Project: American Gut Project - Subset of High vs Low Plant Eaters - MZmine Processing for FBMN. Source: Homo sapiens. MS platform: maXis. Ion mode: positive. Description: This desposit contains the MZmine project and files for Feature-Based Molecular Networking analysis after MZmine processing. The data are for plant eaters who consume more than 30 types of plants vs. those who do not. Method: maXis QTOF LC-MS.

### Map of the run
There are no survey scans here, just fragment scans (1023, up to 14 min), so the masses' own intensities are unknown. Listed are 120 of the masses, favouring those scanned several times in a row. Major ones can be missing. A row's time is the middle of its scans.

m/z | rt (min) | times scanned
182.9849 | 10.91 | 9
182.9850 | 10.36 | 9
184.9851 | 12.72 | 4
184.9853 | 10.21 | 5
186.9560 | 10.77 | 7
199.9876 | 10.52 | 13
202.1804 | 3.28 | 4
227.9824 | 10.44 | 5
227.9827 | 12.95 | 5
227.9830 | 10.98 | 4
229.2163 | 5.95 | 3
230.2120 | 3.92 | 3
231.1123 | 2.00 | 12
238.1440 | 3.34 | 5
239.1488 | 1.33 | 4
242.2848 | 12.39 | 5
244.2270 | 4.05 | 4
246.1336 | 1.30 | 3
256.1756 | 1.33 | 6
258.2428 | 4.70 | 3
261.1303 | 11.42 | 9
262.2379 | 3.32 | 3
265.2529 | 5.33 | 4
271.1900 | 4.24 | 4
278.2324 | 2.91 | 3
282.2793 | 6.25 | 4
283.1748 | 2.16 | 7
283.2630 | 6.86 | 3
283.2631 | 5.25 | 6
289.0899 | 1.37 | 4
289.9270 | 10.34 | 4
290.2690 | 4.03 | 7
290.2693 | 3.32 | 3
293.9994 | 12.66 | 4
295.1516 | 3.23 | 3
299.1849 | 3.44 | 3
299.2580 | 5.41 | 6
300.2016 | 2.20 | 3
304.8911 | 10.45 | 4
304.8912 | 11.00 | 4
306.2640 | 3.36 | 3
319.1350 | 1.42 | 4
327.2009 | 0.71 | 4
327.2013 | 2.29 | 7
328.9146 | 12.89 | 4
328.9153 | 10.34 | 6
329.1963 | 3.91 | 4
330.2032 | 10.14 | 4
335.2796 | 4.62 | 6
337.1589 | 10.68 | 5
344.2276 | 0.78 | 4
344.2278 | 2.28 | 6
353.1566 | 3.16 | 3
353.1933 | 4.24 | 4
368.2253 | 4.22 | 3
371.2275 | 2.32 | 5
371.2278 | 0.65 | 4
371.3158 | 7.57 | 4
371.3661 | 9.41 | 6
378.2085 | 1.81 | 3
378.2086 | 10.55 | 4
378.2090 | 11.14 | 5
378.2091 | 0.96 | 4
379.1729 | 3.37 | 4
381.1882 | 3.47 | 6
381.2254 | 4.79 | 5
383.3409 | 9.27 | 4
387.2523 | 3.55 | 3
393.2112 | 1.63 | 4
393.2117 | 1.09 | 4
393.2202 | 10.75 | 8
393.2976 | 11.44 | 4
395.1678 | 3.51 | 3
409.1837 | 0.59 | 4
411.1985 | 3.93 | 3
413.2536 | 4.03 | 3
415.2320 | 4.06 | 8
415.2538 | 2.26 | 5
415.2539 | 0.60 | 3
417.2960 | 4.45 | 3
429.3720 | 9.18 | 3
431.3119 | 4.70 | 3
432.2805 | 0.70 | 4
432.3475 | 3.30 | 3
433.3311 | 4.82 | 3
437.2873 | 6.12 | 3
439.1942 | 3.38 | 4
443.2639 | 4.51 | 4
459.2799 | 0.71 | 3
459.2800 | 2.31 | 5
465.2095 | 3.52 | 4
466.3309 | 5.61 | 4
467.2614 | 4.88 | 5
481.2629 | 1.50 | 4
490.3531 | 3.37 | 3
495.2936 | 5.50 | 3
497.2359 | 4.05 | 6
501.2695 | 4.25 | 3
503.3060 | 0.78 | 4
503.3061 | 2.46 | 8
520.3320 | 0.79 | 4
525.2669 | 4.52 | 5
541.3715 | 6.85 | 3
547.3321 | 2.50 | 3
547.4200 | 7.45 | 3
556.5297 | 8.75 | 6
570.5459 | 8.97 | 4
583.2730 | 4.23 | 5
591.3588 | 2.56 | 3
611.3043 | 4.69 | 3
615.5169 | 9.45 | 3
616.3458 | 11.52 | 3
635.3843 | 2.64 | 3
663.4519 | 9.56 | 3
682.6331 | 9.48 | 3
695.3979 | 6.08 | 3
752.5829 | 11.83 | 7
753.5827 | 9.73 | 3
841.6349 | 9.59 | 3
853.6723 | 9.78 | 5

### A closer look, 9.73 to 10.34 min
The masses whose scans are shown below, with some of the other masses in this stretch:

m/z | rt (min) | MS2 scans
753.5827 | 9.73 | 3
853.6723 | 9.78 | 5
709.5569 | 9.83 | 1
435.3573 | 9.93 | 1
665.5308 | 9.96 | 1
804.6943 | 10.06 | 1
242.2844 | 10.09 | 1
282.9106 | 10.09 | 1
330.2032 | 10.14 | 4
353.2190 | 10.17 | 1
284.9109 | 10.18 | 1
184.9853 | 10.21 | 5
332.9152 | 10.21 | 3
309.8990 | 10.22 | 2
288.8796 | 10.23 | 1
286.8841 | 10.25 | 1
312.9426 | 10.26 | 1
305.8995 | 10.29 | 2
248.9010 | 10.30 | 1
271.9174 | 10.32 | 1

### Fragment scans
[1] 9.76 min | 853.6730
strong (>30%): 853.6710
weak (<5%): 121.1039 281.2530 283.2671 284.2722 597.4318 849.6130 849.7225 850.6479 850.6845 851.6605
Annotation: Best ion formula, uncertain: C48H94NaO10+. This ion alone may not settle the call.

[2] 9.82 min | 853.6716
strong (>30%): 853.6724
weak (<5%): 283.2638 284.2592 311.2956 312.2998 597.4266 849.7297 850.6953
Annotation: Best ion formula, uncertain: C48H94NaO10+. This ion alone may not settle the call.

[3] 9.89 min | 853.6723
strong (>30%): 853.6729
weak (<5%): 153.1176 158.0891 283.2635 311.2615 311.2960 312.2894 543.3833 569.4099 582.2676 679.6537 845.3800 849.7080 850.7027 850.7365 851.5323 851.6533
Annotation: Best ion formula, uncertain: C48H94NaO10+. This ion alone may not settle the call.

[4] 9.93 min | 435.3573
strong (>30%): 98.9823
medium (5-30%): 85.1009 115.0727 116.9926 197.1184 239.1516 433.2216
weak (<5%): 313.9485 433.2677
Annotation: Ion formula C24H52O4P+; adduct and structure open. This scan alone may not settle the call. Much of the strong signal is not assigned to this ion.

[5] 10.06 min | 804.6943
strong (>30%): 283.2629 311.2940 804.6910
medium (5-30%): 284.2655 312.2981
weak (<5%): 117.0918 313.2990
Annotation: Best ion formula, uncertain: C46H94NO9+.

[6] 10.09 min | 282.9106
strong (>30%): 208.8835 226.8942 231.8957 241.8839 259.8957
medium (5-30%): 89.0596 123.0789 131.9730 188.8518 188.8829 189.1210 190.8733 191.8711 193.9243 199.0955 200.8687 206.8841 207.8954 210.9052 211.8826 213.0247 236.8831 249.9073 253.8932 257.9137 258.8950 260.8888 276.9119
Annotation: Likely inorganic or metal-containing ion.

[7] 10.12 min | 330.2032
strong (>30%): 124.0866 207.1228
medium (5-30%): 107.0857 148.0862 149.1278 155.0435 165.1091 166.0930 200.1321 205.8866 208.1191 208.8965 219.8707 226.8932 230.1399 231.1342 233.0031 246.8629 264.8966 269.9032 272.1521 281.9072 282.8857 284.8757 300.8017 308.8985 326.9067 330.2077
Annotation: Best ion formula, uncertain: C16H24N7O+.
Assigned peaks: 107.0857 C8H11+ | 124.0866 C6H10N3+ | 148.0862 C8H10N3+ | 207.1228 C10H15N4O+ | 208.1191 C9H14N5O+ | 231.1342 C11H15N6+

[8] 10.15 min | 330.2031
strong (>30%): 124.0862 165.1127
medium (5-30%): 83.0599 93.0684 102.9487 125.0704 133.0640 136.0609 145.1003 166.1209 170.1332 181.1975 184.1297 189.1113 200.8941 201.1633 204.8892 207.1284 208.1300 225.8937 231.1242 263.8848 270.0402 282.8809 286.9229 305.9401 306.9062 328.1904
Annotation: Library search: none. No formula scored well. Fragments with one fitting formula: 165.1127 C8H13N4+, 145.1003 C11H13+, 136.0609 C5H6N5+, 125.0704 C6H9N2O+, 124.0862 C6H10N3+, 83.0599 C4H7N2+. Often a marker: 136.0609 (protonated adenine); isomers are possible.

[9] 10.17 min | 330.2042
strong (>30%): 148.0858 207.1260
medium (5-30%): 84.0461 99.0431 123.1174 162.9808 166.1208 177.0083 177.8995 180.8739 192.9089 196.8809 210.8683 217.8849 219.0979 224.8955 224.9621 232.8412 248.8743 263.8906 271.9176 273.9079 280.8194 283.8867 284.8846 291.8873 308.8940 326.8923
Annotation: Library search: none. No formula scored well. Fragments with one fitting formula: 99.0431 C5H7O2+.

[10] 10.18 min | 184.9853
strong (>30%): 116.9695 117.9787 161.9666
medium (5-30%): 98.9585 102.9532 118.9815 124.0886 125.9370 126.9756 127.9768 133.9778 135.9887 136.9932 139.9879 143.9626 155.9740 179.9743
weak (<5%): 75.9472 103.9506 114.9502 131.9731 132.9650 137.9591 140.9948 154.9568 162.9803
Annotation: Likely inorganic or metal-containing ion.

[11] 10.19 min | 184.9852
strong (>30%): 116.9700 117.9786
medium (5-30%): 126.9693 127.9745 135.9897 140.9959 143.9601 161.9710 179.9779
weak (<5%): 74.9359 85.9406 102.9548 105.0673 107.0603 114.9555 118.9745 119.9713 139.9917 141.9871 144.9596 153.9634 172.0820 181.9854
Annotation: Likely inorganic or metal-containing ion.

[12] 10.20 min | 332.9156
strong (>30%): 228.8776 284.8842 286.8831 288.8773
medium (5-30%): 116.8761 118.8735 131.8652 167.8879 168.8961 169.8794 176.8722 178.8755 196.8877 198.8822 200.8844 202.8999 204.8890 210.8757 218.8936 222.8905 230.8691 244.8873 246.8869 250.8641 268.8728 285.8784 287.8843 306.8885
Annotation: Likely inorganic or metal-containing ion.

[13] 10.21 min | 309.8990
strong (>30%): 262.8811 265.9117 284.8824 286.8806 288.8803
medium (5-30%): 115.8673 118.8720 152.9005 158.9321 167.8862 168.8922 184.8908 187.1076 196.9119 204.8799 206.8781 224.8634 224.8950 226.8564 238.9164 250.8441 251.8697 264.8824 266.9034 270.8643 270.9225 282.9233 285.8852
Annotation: Likely inorganic or metal-containing ion.

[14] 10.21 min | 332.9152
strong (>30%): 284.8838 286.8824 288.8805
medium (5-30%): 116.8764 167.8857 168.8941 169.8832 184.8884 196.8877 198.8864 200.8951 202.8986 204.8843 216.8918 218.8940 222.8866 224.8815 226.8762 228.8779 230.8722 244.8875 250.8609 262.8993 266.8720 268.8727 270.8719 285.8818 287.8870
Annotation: Likely inorganic or metal-containing ion.

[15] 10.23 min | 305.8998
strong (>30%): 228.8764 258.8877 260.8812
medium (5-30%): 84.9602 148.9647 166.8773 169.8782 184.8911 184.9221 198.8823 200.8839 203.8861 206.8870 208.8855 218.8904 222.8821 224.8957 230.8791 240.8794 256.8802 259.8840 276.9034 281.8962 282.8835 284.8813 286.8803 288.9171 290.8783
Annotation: Likely inorganic or metal-containing ion.

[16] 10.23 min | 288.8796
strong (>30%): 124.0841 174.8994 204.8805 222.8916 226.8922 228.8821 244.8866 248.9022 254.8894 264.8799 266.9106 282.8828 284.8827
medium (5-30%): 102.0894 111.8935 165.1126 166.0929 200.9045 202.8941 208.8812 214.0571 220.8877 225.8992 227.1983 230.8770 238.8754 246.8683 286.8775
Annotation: Likely inorganic or metal-containing ion.

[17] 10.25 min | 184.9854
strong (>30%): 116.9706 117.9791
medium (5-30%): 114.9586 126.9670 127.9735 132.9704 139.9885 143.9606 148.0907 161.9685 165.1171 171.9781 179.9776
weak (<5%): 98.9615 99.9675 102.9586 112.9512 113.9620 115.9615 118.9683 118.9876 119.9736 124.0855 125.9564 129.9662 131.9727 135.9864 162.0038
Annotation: Likely inorganic or metal-containing ion.

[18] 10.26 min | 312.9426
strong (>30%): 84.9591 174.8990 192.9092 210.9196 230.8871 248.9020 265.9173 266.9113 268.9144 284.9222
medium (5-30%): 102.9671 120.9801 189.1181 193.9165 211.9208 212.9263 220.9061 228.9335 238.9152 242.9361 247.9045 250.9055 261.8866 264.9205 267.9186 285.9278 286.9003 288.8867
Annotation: Likely inorganic or metal-containing ion.

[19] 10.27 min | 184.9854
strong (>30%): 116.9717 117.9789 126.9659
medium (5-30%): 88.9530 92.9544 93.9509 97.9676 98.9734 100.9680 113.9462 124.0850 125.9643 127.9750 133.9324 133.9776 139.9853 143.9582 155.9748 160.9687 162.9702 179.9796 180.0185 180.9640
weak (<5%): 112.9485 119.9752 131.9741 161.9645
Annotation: Likely inorganic or metal-containing ion.

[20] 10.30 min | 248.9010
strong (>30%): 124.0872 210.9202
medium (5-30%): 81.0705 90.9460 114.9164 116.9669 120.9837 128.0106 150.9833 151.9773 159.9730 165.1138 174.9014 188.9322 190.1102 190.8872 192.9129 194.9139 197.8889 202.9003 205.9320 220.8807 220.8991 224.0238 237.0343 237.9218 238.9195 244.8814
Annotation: Likely inorganic or metal-containing ion.

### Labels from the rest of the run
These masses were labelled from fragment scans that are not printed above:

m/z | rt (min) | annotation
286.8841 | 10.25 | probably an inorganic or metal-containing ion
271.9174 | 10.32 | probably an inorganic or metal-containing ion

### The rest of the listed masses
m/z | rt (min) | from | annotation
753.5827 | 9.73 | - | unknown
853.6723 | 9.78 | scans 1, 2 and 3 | tentatively C48H94NaO10+
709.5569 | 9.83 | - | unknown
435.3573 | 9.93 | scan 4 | probably C24H52O4P+ (the spectrum may be mixed)
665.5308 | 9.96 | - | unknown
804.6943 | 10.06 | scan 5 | tentatively C46H94NO9+
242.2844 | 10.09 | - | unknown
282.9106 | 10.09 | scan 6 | probably an inorganic or metal-containing ion
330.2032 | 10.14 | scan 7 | tentatively C16H24N7O+
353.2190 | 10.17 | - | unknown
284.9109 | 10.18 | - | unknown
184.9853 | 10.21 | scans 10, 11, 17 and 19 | probably an inorganic or metal-containing ion
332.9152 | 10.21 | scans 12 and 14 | probably an inorganic or metal-containing ion
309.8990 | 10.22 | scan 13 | probably an inorganic or metal-containing ion
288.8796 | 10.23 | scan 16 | probably an inorganic or metal-containing ion
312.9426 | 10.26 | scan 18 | probably an inorganic or metal-containing ion
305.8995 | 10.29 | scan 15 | probably an inorganic or metal-containing ion
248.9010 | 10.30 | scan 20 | probably an inorganic or metal-containing ion